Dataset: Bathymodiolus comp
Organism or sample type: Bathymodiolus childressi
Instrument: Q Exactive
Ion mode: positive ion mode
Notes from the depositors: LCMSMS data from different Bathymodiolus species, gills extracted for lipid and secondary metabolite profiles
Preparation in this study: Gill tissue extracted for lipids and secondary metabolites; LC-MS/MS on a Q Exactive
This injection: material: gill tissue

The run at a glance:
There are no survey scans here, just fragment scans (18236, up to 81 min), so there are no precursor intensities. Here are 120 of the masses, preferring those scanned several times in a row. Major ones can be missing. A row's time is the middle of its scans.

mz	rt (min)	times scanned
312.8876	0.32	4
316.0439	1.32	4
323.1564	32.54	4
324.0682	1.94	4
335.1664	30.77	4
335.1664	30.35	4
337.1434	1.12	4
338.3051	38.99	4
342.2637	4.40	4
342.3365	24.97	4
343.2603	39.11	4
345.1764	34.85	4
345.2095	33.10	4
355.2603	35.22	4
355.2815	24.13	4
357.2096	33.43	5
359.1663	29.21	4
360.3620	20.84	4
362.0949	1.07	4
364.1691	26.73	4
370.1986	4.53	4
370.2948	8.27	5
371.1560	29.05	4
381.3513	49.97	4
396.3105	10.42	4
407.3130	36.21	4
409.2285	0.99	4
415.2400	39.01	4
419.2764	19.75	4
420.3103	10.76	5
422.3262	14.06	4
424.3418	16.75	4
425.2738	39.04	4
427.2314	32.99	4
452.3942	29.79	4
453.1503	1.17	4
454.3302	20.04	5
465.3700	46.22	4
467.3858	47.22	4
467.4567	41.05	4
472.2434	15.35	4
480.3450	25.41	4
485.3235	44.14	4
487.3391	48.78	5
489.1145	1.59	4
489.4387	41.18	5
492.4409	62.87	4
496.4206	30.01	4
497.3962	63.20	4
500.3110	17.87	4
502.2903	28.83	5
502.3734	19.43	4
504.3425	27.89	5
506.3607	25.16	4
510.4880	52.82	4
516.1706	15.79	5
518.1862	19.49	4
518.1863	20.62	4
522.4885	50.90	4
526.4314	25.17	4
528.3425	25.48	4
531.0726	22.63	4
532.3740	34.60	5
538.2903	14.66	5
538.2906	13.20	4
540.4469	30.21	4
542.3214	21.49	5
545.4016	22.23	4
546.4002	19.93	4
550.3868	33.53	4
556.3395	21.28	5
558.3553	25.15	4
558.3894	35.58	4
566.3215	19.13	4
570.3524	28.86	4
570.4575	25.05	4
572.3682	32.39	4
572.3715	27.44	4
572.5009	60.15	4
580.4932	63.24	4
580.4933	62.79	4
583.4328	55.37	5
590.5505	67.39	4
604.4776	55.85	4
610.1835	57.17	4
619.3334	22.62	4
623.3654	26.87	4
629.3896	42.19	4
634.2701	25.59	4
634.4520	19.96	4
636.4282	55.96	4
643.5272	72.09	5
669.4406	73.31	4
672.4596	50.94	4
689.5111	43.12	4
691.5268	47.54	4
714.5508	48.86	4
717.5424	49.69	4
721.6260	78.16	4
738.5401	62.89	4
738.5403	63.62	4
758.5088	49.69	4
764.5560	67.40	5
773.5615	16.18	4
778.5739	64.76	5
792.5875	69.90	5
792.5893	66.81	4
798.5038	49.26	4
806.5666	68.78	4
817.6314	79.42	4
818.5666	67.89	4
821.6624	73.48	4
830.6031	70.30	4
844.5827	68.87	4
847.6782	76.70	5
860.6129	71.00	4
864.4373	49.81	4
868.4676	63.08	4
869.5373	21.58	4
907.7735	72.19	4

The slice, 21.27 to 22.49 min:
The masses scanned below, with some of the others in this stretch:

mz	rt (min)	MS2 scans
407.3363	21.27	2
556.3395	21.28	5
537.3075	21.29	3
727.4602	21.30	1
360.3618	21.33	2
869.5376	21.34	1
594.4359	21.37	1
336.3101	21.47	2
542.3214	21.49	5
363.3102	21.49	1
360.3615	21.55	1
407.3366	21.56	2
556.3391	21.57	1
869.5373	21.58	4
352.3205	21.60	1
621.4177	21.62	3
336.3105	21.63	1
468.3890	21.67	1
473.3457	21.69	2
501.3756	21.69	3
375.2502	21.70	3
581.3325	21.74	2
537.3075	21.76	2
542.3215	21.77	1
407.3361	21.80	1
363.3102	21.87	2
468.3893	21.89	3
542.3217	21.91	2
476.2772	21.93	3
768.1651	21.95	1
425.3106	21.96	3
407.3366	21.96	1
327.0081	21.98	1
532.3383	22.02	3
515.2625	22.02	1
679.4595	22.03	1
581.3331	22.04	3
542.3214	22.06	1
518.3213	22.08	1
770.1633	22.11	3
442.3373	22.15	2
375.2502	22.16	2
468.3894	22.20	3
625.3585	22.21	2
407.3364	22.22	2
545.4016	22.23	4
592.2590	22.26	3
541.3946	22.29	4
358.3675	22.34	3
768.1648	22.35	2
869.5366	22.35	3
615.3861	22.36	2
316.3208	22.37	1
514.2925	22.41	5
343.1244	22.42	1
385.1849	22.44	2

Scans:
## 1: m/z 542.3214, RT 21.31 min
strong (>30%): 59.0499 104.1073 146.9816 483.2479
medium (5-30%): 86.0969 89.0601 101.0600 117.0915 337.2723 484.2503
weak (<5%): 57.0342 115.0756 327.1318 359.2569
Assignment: Ion formula C26H50NNaO7P+; adduct and structure open. (p = 0.99). Likely class: Glycerophospholipids.
Peak formulas, by exact mass:
  59.0499 C3H7O+
  86.0969 C5H12N+
  101.0600 C5H9O2+
  104.1073 C5H14NO+
  117.0915 C6H13O2+
  146.9816 C2H5NaO4P+
  337.2723 C19H38NaO3+

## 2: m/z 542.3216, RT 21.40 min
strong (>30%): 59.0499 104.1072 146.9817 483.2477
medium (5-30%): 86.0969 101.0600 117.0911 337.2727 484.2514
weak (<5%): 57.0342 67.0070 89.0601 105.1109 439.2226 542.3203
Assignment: Ion C26H50NNaO7P+, likely [M+Na]+ of C26H50NO7P; structure open. (p = 0.99). Likely class: Glycerophospholipids.
Peak formulas, by exact mass:
  57.0342 C3H5O+
  59.0499 C3H7O+
  86.0969 C5H12N+
  101.0600 C5H9O2+
  104.1072 C5H14NO+
  117.0911 C6H13O2+
  146.9817 C2H5NaO4P+
  337.2727 C19H38NaO3+
  542.3203 C26H50NNaO7P+ precursor

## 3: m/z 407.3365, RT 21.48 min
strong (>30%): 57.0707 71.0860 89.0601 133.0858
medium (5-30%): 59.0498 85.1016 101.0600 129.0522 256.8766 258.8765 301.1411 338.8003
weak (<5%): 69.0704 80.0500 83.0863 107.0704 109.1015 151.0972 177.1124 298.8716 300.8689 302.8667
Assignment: Ion C22H47O6+, likely [M+H]+ of C22H46O6; structure open. (p = 0.98). Likely class: Organooxygen compounds.
Peak formulas, by exact mass:
  57.0707 C4H9+
  59.0498 C3H7O+
  69.0704 C5H9+
  71.0860 C5H11+
  85.1016 C6H13+
  101.0600 C5H9O2+
  109.1015 C8H13+
  151.0972 C6H15O4+

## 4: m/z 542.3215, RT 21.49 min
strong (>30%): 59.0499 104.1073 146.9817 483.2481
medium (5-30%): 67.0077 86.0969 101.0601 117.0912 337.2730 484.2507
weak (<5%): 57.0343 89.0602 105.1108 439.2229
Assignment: Ion C26H50NNaO7P+, likely [M+Na]+ of C26H50NO7P; structure open. (p = 0.99). Likely class: Glycerophospholipids.
Peak formulas, by exact mass:
  59.0499 C3H7O+
  86.0969 C5H12N+
  101.0601 C5H9O2+
  104.1073 C5H14NO+
  117.0912 C6H13O2+
  146.9817 C2H5NaO4P+
  337.2730 C19H38NaO3+
  483.2481 C23H41NaO7P+ (loss of C3H9N)

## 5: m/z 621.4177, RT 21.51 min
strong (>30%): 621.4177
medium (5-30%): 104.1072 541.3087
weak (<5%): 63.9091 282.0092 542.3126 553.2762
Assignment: Ion formula C30H62NaO11+; adduct and structure open. Another ion of the same compound would help confirm this.

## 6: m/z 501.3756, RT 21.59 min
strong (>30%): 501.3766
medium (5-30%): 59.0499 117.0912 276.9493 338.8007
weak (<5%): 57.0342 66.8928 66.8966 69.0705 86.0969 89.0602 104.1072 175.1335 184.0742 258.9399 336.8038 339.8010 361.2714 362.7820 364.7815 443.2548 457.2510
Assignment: Small ions: 117.0912 C6H13O2+, 89.0602 C4H9O2+, 86.0969 C5H12N+, 69.0705 C5H9+, 57.0342 C3H5O+.

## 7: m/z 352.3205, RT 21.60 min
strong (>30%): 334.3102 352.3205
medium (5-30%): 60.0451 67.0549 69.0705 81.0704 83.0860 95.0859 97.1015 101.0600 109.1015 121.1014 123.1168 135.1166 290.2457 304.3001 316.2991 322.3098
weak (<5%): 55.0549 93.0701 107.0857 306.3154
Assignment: Ion C22H42NO2+, likely [M+H]+ of C22H41NO2; structure open. (p = 0.89).
Peak formulas, by exact mass:
  55.0549 C4H7+
  60.0451 C2H6NO+
  67.0549 C5H7+
  69.0705 C5H9+
  81.0704 C6H9+
  83.0860 C6H11+
  93.0701 C7H9+
  95.0859 C7H11+
  97.1015 C7H13+
  101.0600 C5H9O2+
  107.0857 C8H11+
  109.1015 C8H13+
  121.1014 C9H13+
  123.1168 C9H15+
  135.1166 C10H15+
  304.3001 C21H38N+ (loss of CH4O2)
  306.3154 C21H40N+ (loss of CH2O2)
  352.3205 C22H42NO2+ precursor

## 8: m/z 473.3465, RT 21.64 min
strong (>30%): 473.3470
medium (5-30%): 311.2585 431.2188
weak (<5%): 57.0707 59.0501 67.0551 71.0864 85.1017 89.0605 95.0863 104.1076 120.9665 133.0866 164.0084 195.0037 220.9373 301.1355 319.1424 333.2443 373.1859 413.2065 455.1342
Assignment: Tentative composition C24H50NaO7+. Another ion of the same compound would help confirm this.

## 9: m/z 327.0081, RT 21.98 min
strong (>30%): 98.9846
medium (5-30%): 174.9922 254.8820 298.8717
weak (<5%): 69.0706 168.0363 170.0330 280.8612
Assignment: Tentative composition C9H19Cl3O4P+.

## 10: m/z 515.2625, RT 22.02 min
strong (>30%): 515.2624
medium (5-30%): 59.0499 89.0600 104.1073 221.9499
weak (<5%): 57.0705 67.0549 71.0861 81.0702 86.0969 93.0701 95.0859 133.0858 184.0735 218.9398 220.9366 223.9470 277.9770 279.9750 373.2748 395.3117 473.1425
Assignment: Small ions: 133.0858 C6H13O3+, 104.1073 C5H14NO+, 95.0859 C7H11+, 93.0701 C7H9+, 89.0600 C4H9O2+, 86.0969 C5H12N+, 81.0702 C6H9+, 71.0861 C5H11+, 67.0549 C5H7+, 57.0705 C4H9+. Commonly read as 133.0858 (polyethylene glycol unit), 104.1073 (choline), 89.0600 (polyethylene glycol unit), though other structures fit.

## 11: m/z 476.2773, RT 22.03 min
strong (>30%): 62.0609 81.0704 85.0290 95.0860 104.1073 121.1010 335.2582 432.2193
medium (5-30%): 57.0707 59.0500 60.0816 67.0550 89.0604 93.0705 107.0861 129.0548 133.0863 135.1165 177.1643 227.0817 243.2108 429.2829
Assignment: Lipid: LPE 18:3 (C23H42NO7P, [M+H]+).
Peak formulas, by exact mass:
  57.0707 C4H9+
  59.0500 C3H7O+
  62.0609 C2H8NO+
  67.0550 C5H7+
  81.0704 C6H9+
  85.0290 C4H5O2+
  89.0604 C4H9O2+
  93.0705 C7H9+
  95.0860 C7H11+
  107.0861 C8H11+
  121.1010 C9H13+
  129.0548 C6H9O3+
  133.0863 C6H13O3+
  135.1165 C10H15+
  177.1643 C13H21+
  243.2108 C18H27+
  335.2582 C21H35O3+

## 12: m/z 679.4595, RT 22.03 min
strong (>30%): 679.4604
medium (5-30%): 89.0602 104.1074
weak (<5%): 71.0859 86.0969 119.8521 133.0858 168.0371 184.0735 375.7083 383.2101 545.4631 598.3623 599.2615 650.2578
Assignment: Small ions: 133.0858 C6H13O3+, 104.1074 C5H14NO+, 89.0602 C4H9O2+, 86.0969 C5H12N+, 71.0859 C5H11+. Commonly read as 104.1074 (choline), 89.0602 (polyethylene glycol unit), though other structures fit.

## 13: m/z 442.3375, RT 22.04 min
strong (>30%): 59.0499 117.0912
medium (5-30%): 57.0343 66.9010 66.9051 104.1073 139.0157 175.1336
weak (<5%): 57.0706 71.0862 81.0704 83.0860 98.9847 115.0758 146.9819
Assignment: PPG (7), CC(O)COC(C)COC(C)COC(C)COC(C)COC(C)COC(C)CO or a close isomer (C21H44O8, [M+NH4]+). (p = 0.90). Likely class: Organooxygen compounds.
Peak formulas, by exact mass:
  57.0343 C3H5O+
  59.0499 C3H7O+
  71.0862 C5H11+
  115.0758 C6H11O2+
  117.0912 C6H13O2+
  175.1336 C9H19O3+
Chance of each structure for C21H44O8 [M+NH4]+:
  PPG (7), CC(O)COC(C)COC(C)COC(C)COC(C)COC(C)COC(C)CO 0.33
  CC(O)COCC(C)OCC(C)OCC(C)OCC(C)OCC(C)OCC(C)O 0.06
  other 0.61

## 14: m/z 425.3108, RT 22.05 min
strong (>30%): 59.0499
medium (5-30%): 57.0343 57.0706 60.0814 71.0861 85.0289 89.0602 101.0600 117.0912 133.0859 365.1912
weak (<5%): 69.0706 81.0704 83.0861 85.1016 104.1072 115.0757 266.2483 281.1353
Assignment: PPG (7), CC(O)COC(C)COC(C)COC(C)COC(C)COC(C)COC(C)CO or a close isomer (C21H44O8, [M+H]+). (p = 0.92). Likely class: Organooxygen compounds.
Peak formulas, by exact mass:
  57.0343 C3H5O+
  57.0706 C4H9+
  59.0499 C3H7O+
  71.0861 C5H11+
  85.0289 C4H5O2+
  89.0602 C4H9O2+
  101.0600 C5H9O2+
  117.0912 C6H13O2+
  133.0859 C6H13O3+
Chance of each structure for C21H44O8 [M+H]+:
  PPG (7), CC(O)COC(C)COC(C)COC(C)COC(C)COC(C)COC(C)CO 0.36
  CC(O)COCC(C)OCC(C)OCC(C)OCC(C)OCC(C)OCC(C)O 0.03
  other 0.61

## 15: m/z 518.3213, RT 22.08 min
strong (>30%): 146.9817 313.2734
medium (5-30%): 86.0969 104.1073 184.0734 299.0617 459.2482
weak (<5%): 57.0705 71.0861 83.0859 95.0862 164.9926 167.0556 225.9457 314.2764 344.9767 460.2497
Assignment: Tentatively the lipid LPC 16:0 (C24H50NO7P, [M+Na]+). (p = 0.61).
Peak formulas, by exact mass:
  86.0969 C5H12N+
  104.1073 C5H14NO+
  146.9817 C2H5NaO4P+
  459.2482 C21H41NaO7P+ (loss of C3H9N)

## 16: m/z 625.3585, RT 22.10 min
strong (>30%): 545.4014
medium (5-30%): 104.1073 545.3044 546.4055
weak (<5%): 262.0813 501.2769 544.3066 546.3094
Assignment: Tentative composition C28H58NaO11S+.

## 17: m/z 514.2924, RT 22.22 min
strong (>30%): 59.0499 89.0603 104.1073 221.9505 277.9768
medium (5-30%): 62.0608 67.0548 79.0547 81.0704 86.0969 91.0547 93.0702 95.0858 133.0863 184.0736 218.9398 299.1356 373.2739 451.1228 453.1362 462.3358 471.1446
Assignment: Tentative composition C26H45NO7P+. (p = 0.55).
Peak formulas, by exact mass:
  59.0499 C3H7O+
  62.0608 C2H8NO+
  67.0548 C5H7+
  79.0547 C6H7+
  81.0704 C6H9+
  86.0969 C5H12N+
  91.0547 C7H7+
  93.0702 C7H9+
  95.0858 C7H11+
  104.1073 C5H14NO+
  184.0736 C5H15NO4P+
  373.2739 C24H37O3+

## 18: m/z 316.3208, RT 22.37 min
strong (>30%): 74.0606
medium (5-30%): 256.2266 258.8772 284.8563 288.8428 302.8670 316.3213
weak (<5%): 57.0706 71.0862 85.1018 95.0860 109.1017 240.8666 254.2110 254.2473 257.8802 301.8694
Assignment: Tentative composition C19H42NO2+. This spectrum alone may not be enough to confirm it. (p = 0.57).
Peak formulas, by exact mass:
  57.0706 C4H9+
  71.0862 C5H11+
  316.3213 C19H42NO2+ precursor

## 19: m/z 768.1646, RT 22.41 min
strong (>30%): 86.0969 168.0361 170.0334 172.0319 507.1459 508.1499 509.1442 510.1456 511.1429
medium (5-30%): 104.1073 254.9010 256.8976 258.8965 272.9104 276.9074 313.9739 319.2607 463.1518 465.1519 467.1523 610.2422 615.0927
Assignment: Small ions: 104.1073 C5H14NO+, 86.0969 C5H12N+. Commonly read as 104.1073 (choline), 86.0969 (leucine or isoleucine immonium), though other structures fit.

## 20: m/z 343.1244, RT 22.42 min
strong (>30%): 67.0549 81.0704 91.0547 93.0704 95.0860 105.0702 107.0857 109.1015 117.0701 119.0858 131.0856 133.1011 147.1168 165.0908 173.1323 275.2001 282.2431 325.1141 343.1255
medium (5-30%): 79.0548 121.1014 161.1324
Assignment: Losses from the precursor: H2O to 325.1141. Small ions: 133.1011 C10H13+, 131.0856 C10H11+, 121.1014 C9H13+, 119.0858 C9H11+, 117.0701 C9H9+, 109.1015 C8H13+, 107.0857 C8H11+, 105.0702 C8H9+, 95.0860 C7H11+, 93.0704 C7H9+, 91.0547 C7H7+, 81.0704 C6H9+, 79.0548 C6H7+, 67.0549 C5H7+. Commonly read as 91.0547 (benzyl or tropylium), though other structures fit.

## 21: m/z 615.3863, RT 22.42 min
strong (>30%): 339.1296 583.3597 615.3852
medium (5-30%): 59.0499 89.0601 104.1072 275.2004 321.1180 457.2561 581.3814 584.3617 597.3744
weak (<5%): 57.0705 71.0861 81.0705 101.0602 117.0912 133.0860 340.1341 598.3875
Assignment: Tentative composition C34H56NaO8+.

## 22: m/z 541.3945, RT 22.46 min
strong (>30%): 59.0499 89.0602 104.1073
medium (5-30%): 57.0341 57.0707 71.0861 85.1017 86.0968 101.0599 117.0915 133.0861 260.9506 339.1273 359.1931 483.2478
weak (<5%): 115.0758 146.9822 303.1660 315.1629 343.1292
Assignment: Likely PPG (9), CC(O)COC(C)COC(C)COC(C)COC(C)COC(C)COC(C)COC(C)COC(C)CO or a close isomer (C27H56O10, [M+H]+). (p = 0.76). Likely class: Organooxygen compounds.
Peak formulas, by exact mass:
  57.0341 C3H5O+
  57.0707 C4H9+
  59.0499 C3H7O+
  71.0861 C5H11+
  85.1017 C6H13+
  89.0602 C4H9O2+
  101.0599 C5H9O2+
  117.0915 C6H13O2+
  133.0861 C6H13O3+
  359.1931 C14H31O10+
Chance of each structure for C27H56O10 [M+H]+:
  PPG (9), CC(O)COC(C)COC(C)COC(C)COC(C)COC(C)COC(C)COC(C)COC(C)CO 0.37
  other 0.63

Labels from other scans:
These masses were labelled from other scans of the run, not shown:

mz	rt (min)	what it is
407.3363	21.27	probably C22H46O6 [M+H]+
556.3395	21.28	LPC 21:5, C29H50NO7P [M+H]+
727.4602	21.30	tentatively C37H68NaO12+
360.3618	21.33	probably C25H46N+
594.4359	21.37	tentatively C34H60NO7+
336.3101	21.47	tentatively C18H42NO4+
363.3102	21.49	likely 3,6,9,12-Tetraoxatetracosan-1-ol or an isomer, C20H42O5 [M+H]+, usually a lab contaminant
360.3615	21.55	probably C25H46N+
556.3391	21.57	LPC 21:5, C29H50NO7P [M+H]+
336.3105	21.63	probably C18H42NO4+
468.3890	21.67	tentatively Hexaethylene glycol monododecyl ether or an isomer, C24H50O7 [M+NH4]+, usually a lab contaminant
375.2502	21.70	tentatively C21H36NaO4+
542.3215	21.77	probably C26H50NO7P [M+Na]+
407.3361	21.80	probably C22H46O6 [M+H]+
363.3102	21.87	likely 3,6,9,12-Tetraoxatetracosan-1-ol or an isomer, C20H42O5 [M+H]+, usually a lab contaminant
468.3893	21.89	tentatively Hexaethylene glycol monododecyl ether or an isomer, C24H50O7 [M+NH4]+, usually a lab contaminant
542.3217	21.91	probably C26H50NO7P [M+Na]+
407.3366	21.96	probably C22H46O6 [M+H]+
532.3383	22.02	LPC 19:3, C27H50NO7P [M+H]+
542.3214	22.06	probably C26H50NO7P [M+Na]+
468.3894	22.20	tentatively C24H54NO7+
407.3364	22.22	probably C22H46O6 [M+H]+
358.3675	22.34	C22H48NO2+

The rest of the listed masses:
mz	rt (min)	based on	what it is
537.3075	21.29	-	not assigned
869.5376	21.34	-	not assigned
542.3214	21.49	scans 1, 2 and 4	probably C26H50NO7P [M+Na]+
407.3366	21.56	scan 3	probably C22H46O6 [M+H]+
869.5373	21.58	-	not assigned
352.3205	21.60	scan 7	probably C22H41NO2 [M+H]+
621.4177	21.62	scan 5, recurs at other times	probably C30H62NaO11+ (perhaps background, or a peak's tail)
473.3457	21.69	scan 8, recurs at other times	tentatively C24H50NaO7+ (perhaps background, or a peak's tail)
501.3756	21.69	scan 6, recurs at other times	not assigned (perhaps background, or a peak's tail)
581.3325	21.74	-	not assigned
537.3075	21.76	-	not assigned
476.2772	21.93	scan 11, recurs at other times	LPE 18:3, C23H42NO7P [M+H]+ (perhaps background, or a peak's tail)
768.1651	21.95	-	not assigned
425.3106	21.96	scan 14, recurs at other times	PPG (7) or an isomer, C21H44O8 [M+H]+, usually a lab contaminant (perhaps background, or a peak's tail)
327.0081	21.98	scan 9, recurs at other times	tentatively C9H19Cl3O4P+ (perhaps background, or a peak's tail)
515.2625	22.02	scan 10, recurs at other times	not assigned (perhaps background, or a peak's tail)
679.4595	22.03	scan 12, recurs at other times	not assigned (perhaps background, or a peak's tail)
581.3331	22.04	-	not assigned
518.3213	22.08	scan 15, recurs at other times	tentatively LPC 16:0, C24H50NO7P [M+Na]+ (perhaps background, or a peak's tail)
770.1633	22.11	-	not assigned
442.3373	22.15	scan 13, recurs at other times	PPG (7) or an isomer, C21H44O8 [M+NH4]+, usually a lab contaminant (perhaps background, or a peak's tail)
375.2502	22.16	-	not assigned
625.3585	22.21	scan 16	tentatively C28H58NaO11S+
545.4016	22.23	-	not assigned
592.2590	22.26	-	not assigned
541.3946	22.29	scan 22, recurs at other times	likely PPG (9) or an isomer, C27H56O10 [M+H]+, usually a lab contaminant (perhaps background, or a peak's tail)
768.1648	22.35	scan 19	not assigned
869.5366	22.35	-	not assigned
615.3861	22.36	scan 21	tentatively C34H56NaO8+
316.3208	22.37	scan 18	tentatively C19H42NO2+
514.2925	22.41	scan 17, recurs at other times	tentatively C26H45NO7P+ (perhaps background, or a peak's tail)
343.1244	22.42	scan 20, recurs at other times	not assigned (perhaps background, or a peak's tail)
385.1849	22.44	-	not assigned